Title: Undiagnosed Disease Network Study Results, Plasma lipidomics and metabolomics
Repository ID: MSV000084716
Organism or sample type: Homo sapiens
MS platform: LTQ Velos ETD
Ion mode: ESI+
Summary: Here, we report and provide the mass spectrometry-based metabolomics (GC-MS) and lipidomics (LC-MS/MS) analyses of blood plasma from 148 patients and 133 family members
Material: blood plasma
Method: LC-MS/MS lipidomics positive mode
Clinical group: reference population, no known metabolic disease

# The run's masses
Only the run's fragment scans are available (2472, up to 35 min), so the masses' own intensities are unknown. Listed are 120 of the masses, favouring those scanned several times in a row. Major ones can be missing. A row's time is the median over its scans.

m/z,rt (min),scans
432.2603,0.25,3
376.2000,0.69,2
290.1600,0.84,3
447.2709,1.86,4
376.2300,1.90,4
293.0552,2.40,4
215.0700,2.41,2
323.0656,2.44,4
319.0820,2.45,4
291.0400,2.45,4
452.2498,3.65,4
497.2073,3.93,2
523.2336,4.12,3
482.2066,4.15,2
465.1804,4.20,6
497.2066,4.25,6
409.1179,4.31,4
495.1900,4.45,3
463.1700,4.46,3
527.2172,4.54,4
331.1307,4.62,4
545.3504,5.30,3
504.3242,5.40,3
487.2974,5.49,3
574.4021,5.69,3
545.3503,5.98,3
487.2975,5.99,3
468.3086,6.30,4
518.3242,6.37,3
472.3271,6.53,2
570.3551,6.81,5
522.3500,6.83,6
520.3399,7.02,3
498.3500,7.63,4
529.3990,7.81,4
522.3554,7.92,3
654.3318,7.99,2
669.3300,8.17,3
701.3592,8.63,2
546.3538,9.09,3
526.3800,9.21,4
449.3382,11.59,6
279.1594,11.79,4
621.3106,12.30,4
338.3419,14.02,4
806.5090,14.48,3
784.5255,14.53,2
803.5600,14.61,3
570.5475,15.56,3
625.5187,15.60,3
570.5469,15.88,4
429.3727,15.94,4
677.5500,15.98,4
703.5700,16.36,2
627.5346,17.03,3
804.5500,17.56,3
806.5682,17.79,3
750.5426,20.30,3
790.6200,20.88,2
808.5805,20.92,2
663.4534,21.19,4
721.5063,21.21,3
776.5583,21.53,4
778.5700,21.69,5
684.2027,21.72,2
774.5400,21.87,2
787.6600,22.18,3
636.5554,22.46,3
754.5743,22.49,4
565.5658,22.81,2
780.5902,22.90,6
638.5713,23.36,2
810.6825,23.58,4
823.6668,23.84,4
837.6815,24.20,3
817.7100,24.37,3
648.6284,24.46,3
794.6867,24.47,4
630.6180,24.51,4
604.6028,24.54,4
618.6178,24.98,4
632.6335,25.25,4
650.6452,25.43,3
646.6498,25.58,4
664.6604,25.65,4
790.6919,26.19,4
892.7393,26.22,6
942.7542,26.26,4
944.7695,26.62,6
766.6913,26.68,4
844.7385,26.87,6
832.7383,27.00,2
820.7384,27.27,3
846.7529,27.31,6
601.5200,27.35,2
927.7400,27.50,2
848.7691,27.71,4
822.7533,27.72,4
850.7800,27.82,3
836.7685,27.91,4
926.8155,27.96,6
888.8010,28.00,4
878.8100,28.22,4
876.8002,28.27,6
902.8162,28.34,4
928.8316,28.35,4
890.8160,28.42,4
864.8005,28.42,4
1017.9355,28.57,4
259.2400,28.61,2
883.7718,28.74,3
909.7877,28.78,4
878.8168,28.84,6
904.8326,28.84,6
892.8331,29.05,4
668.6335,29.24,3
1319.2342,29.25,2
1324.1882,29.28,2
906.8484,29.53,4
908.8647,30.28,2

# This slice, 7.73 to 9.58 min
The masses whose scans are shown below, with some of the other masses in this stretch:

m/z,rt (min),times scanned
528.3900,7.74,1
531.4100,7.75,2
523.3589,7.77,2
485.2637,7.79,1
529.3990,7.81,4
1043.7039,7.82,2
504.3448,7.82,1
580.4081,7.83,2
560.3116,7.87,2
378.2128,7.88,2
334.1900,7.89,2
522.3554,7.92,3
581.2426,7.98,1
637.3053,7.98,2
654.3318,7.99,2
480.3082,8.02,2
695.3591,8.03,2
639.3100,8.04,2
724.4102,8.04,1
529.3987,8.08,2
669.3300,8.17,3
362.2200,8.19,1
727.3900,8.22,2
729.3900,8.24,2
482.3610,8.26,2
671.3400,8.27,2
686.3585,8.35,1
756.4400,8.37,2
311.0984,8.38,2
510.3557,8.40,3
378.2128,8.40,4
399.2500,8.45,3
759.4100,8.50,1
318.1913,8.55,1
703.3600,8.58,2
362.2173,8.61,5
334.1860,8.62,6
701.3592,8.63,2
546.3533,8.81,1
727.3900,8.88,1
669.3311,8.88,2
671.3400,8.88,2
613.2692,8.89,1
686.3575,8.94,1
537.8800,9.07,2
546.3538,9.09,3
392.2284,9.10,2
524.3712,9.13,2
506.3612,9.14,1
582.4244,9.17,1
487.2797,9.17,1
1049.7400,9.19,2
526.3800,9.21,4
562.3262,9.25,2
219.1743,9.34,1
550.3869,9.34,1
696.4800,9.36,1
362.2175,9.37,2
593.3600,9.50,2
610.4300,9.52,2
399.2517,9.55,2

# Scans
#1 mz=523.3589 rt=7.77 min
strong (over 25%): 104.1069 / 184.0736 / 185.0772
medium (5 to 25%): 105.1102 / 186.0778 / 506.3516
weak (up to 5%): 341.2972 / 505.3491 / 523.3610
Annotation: The ion is C26H53NO7P+. The selected precursor is its M+1 isotope peak. Estimated probability 0.98.

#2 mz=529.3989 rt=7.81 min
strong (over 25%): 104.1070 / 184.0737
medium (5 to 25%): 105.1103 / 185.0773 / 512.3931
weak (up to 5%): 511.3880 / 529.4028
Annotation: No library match. Ranked ion formulas (unconfirmed): C25H58N2O7P+, score 0.22. Small ions: 104.1070 C5H14NO+.

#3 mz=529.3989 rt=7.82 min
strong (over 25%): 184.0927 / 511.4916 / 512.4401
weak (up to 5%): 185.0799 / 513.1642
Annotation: Ion formula probably C32H53N2O4+. A better scan would help confirm this. Some main peaks are unassigned, so the spectrum may be mixed.

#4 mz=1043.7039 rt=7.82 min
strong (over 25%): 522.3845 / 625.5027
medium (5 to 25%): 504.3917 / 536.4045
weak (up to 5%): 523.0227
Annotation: The ion is C52H105N2O14P2+. A better scan would help confirm this. Some main peaks are unassigned, so the spectrum may be mixed.

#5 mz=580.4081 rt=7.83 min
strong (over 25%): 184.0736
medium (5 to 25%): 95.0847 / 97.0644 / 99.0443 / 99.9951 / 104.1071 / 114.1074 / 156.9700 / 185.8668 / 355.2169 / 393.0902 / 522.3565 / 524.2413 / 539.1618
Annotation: Ion formula probably C28H59N3O7P+. A better scan would help confirm this. Estimated probability 0.72.
Peak formulas, by exact mass: 95.0847: C7H11+; 97.0644: C6H9O+; 99.0443: C5H7O2+; 104.1071: C5H14NO+; 184.0736: C5H15NO4P+; 522.3565: C26H53NO7P+

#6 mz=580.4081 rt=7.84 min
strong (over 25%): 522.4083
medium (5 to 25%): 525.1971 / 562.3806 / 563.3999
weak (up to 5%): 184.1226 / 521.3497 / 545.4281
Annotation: Ion formula probably C28H59N3O7P+. A better scan would help confirm this.

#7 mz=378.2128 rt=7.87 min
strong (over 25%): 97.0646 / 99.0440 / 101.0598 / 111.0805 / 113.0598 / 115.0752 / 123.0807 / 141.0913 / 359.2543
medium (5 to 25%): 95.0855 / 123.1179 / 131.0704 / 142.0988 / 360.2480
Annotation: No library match. Ranked ion formulas (unconfirmed): C17H32NO8+, score 0.56. The first would be C17H28O8 as [M+NH4]+. Assuming C17H32NO8+: peaks explained: 141.0913 C8H13O2+, 131.0704 C6H11O3+, 123.1179 C9H15+, 123.0807 C8H11O+, 115.0752 C6H11O2+, 113.0598 C6H9O2+, 111.0805 C7H11O+, 101.0598 C5H9O2+, 99.0440 C5H7O2+, 97.0646 C6H9O+, 95.0855 C7H11+.

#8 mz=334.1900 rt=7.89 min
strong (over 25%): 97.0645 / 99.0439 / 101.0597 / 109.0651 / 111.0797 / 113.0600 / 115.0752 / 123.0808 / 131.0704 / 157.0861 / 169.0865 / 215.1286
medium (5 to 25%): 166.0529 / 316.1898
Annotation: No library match. Formula: undetermined. Small ions: 169.0865 C9H13O3+, 157.0861 C8H13O3+, 131.0704 C6H11O3+, 123.0808 C8H11O+, 113.0600 C6H9O2+, 109.0651 C7H9O+, 101.0597 C5H9O2+.

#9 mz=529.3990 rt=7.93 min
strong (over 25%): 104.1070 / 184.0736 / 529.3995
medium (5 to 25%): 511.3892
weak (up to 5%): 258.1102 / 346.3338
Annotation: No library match. Ranked ion formulas (unconfirmed): C25H58N2O7P+, score 0.21. Losses from the precursor: H2O to 511.3892. Small ions: 104.1070 C5H14NO+.

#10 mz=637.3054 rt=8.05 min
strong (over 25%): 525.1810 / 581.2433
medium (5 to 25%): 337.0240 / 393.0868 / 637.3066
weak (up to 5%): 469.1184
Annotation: Ion formula probably C33H51O8P2+. This ion alone may not settle the call. Estimated probability 0.72.
Peak formulas, by exact mass: 337.0240: C11H15O8P2+; 393.0868: C15H23O8P2+; 469.1184: C21H27O8P2+; 525.1810: C25H35O8P2+; 581.2433: C29H43O8P2+; 637.3066: C33H51O8P2+ precursor

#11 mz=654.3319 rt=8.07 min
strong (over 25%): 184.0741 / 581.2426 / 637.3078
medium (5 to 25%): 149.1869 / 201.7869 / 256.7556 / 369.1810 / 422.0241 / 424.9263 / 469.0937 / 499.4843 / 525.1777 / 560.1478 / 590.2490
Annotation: Ion formula probably C33H54NO8P2+. A better scan would help confirm this. Estimated probability 0.79.
Peak formulas, by exact mass: 184.0741: C5H15NO4P+; 369.1810: C19H30O5P+; 581.2426: C29H43O8P2+; 637.3078: C33H51O8P2+

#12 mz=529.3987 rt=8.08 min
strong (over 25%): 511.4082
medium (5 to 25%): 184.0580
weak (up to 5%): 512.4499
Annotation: The ion is C32H53N2O4+. A better scan would help confirm this. Some main peaks are unassigned, so the spectrum may be mixed.

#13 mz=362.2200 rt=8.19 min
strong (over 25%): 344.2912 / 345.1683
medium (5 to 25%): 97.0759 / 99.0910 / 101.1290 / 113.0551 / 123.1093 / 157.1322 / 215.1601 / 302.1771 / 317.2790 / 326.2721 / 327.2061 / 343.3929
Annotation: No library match. Formula: undetermined. Small ions: 99.0910 C5H11N2+, 97.0759 C5H9N2+.

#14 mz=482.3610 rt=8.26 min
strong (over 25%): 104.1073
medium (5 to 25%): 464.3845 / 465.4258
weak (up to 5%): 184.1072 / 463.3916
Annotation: Tentatively the lipid LPC O-16:0 (C24H52NO6P, [M+H]+). A better scan would help confirm this. Estimated probability 0.64.
Peak formulas, by exact mass: 104.1073: C5H14NO+

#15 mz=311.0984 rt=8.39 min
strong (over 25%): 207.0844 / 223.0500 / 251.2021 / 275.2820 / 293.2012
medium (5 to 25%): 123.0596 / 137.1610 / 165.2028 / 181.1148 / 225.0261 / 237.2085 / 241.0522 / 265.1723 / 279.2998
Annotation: Likely siloxane background ion. A better scan would help confirm this. Estimated probability 0.93.

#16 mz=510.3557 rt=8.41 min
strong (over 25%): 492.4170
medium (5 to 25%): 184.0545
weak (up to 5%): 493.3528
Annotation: Ion formula probably C25H53NO7P+. A better scan would help confirm this. Some main peaks are unassigned, so the spectrum may be mixed.

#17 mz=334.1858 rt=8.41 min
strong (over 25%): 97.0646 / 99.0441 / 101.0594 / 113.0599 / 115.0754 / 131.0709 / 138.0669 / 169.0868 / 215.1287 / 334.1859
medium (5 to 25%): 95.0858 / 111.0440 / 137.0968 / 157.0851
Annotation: Ion formula probably C15H28NO7+. This spectrum alone may not be enough to confirm it. Estimated probability 0.82.
Peak formulas, by exact mass: 95.0858: C7H11+; 97.0646: C6H9O+; 99.0441: C5H7O2+; 101.0594: C5H9O2+; 111.0440: C6H7O2+; 113.0599: C6H9O2+; 115.0754: C6H11O2+; 131.0709: C6H11O3+; 137.0968: C9H13O+; 138.0669: C8H10O2+•; 157.0851: C8H13O3+; 169.0868: C9H13O3+; 215.1287: C11H19O4+; 334.1859: C15H28NO7+ precursor

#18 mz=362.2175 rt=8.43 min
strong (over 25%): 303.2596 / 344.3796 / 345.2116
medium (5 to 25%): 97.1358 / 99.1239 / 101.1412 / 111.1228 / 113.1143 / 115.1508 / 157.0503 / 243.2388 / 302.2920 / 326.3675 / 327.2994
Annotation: The ion is C17H32NO7+. A better scan would help confirm this.

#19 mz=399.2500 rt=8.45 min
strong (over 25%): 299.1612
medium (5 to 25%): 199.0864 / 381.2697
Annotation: Likely Tri(butoxyethyl)phosphate, CCCCOCCOP(=O)(OCCOCCCC)OCCOCCCC (C18H39O7P, [M+H]+). A better scan would help confirm this. Estimated probability 0.85.
Possible structures for C18H39O7P [M+H]+ (probability): Tri(butoxyethyl)phosphate, CCCCOCCOP(=O)(OCCOCCCC)OCCOCCCC 85%; something else 15%
Peak formulas, by exact mass: 299.1612: C12H28O6P+ from *OP(=O)(OCCOCCCC)OCCOCCCC

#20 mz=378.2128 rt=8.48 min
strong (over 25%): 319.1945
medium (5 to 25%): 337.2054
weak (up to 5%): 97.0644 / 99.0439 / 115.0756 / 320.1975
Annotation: Ion formula probably C17H32NO8+. A better scan would help confirm this. Some main peaks are unassigned, so the spectrum may be mixed.

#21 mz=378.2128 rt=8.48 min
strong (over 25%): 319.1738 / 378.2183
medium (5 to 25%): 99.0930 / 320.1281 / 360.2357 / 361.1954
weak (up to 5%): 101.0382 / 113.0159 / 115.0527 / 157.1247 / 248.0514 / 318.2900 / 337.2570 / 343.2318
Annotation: Ion formula probably C17H32NO8+. A better scan would help confirm this. Estimated probability 0.66.
Peak formulas, by exact mass: 319.1738: C15H27O7+

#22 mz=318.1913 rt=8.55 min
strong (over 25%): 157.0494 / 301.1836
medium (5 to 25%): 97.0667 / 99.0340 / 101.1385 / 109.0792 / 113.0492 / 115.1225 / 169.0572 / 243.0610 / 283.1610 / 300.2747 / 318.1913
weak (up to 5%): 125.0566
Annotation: The ion is C15H28NO6+. A better scan would help confirm this. Some main peaks are unassigned, so the spectrum may be mixed.

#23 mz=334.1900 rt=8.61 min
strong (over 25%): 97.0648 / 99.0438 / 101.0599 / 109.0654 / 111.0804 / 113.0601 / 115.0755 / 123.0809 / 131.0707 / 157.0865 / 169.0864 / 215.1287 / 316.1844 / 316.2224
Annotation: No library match. Formula: undetermined. Small ions: 157.0865 C8H13O3+, 131.0707 C6H11O3+, 123.0809 C8H11O+, 115.0755 C6H11O2+, 113.0601 C6H9O2+, 111.0804 C7H11O+, 109.0654 C7H9O+, 101.0599 C5H9O2+, 97.0648 C6H9O+.

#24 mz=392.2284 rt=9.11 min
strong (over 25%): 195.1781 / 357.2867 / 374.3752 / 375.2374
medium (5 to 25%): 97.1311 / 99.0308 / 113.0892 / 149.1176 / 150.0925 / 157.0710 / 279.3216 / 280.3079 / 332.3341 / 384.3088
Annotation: Ion formula probably C18H34NO8+. A better scan would help confirm this.

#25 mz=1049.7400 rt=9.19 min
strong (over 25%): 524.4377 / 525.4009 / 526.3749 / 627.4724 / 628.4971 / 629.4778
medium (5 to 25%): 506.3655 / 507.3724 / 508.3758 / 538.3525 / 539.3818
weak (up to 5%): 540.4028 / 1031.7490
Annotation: Ion formula probably C52H109N2O14P2+. The selected precursor is its M+2 isotope peak.

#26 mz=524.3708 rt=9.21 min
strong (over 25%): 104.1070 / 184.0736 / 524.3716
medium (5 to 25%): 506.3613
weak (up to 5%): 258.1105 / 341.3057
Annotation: [M+H]+ of LPC 18:0, C26H54NO7P (rule-based lipid annotation).
Peak formulas, by exact mass: 104.1070: C5H14NO+; 184.0736: C5H15NO4P+; 506.3613: C26H53NO6P+; 524.3716: C26H55NO7P+ precursor

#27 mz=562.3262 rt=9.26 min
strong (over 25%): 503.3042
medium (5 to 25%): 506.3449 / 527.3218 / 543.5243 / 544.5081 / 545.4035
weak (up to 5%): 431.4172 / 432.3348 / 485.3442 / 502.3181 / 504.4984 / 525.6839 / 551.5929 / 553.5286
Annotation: The ion is C26H54KNO7P+. A better scan would help confirm this.

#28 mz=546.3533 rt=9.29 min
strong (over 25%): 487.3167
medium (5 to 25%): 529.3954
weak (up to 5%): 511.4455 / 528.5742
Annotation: Elutes with scan 26, and the two masses fit one molecule, C26H54NO7P, as [M+H]+ there and [M+Na]+ here. Tentatively the lipid LPC 18:0 (C26H54NO7P, [M+Na]+). A better scan would help confirm this. Estimated probability 0.64.

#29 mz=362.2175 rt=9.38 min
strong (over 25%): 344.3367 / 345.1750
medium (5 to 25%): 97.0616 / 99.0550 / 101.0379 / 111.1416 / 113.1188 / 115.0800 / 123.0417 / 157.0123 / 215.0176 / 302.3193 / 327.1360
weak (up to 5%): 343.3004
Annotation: The ion is C17H32NO7+. A better scan would help confirm this.

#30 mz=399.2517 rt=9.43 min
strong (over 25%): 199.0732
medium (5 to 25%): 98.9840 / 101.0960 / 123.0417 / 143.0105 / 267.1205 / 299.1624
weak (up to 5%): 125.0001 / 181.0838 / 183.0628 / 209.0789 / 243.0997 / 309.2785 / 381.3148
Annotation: Likely Tri(butoxyethyl)phosphate, CCCCOCCOP(=O)(OCCOCCCC)OCCOCCCC (C18H39O7P, [M+H]+). Estimated probability 0.90.
Possible structures for C18H39O7P [M+H]+ (probability): Tri(butoxyethyl)phosphate, CCCCOCCOP(=O)(OCCOCCCC)OCCOCCCC 90%; something else 10%
Peak formulas, by exact mass: 98.9840: H4O4P+; 101.0960: C6H13O+ from *CCOCCCC; 125.0001: C2H6O4P+; 143.0105: C2H8O5P+; 199.0732: C6H16O5P+; 243.0997: C8H20O6P+; 299.1624: C12H28O6P+ from *OP(=O)(OCCOCCCC)OCCOCCCC

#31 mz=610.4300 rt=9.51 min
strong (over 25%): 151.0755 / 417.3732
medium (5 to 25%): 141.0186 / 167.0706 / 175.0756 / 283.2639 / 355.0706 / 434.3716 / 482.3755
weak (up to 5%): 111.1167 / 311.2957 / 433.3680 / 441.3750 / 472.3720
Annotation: C34H60NO8+; most likely C34H56O8 as [M+NH4]+. No structure assigned. Estimated probability 0.90. Class: Prenol lipids.
Possible structures for C34H56O8 [M+NH4]+ (probability): Cc1c(OC2OC(C(=O)O)C(O)C(O)C2O)cc2c(c1C)OC(C)(CCCC(C)CCCC(C)CCCC(C)C)CC2 (in silico) 14%; something else 86%
Peak formulas, by exact mass: 141.0186: C6H5O4+; 151.0755: C9H11O2+; 167.0706: C9H11O3+; 175.0756: C11H11O2+; 283.2639: C18H35O2+; 417.3732: C28H49O2+; 482.3755: C32H50O3+•

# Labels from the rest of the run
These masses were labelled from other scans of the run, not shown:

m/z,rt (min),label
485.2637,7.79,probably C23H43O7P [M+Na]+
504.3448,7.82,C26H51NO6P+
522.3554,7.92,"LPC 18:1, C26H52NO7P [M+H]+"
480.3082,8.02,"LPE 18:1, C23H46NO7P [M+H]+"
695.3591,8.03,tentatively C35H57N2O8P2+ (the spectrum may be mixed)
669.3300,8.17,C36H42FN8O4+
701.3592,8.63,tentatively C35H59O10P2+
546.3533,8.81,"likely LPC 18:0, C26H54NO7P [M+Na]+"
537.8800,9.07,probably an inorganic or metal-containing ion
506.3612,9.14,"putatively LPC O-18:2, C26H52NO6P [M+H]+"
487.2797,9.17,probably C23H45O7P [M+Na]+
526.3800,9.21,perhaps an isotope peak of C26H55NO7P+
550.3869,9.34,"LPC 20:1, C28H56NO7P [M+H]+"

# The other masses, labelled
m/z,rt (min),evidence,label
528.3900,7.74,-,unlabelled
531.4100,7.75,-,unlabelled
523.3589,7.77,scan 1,perhaps an isotope peak of C26H53NO7P+
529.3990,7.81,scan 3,tentatively C32H53N2O4+ (the spectrum may be mixed)
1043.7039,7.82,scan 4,probably C52H105N2O14P2+ (the spectrum may be mixed)
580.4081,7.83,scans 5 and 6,tentatively C28H59N3O7P+
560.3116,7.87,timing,probably [M+K]+ of the molecule that gives 522.3554 (LPC 18:1)
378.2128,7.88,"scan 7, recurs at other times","unlabelled (perhaps background, or a peak's tail)"
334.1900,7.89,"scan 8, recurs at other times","unlabelled (perhaps background, or a peak's tail)"
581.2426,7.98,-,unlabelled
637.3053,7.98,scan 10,tentatively C33H51O8P2+
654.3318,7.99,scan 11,tentatively C33H54NO8P2+
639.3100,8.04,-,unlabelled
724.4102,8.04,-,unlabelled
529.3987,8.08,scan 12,probably C32H53N2O4+ (the spectrum may be mixed)
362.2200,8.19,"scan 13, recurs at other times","unlabelled (perhaps background, or a peak's tail)"
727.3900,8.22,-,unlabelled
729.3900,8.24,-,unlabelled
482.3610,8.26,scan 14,"tentatively LPC O-16:0, C24H52NO6P [M+H]+"
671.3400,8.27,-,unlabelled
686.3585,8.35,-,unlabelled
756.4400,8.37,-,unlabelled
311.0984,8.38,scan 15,probably a siloxane background ion
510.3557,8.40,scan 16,tentatively C25H53NO7P+ (the spectrum may be mixed)
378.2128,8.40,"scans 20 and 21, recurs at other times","tentatively C17H32NO8+ (the spectrum may be mixed) (perhaps background, or a peak's tail)"
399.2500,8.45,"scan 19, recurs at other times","likely Tri(butoxyethyl)phosphate, C18H39O7P [M+H]+, usually a lab contaminant (perhaps background, or a peak's tail)"
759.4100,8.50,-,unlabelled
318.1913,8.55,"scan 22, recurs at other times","probably C15H28NO6+ (the spectrum may be mixed) (perhaps background, or a peak's tail)"
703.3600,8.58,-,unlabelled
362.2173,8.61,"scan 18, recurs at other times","probably C17H32NO7+ (perhaps background, or a peak's tail)"
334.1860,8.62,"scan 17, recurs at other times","tentatively C15H28NO7+ (perhaps background, or a peak's tail)"
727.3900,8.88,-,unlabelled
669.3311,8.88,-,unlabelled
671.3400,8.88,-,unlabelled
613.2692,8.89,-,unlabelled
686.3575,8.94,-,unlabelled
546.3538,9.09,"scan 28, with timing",probably [M+Na]+ of the molecule that gives 524.3712 (LPC 18:0)
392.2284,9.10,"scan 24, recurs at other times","tentatively C18H34NO8+ (perhaps background, or a peak's tail)"
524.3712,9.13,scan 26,"LPC 18:0, C26H54NO7P [M+H]+"
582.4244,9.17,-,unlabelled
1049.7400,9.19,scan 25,perhaps an isotope peak of C52H109N2O14P2+
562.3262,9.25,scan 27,probably C26H54KNO7P+
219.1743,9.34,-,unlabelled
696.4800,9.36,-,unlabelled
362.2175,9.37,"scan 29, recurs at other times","probably C17H32NO7+ (perhaps background, or a peak's tail)"
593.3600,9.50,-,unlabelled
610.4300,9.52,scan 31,probably C34H56O8 [M+NH4]+
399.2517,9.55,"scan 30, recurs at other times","likely Tri(butoxyethyl)phosphate, C18H39O7P [M+H]+, usually a lab contaminant (perhaps background, or a peak's tail)"

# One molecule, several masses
- At 7.92 min, 2 masses probably come from one molecule, LPC 18:1 (C26H52NO7P): 522.3554 [M+H]+ and 560.3116 [M+K]+.
- At 9.13 min, 2 masses probably come from one molecule, LPC 18:0 (C26H54NO7P): 524.3712 [M+H]+ and 546.3538 [M+Na]+.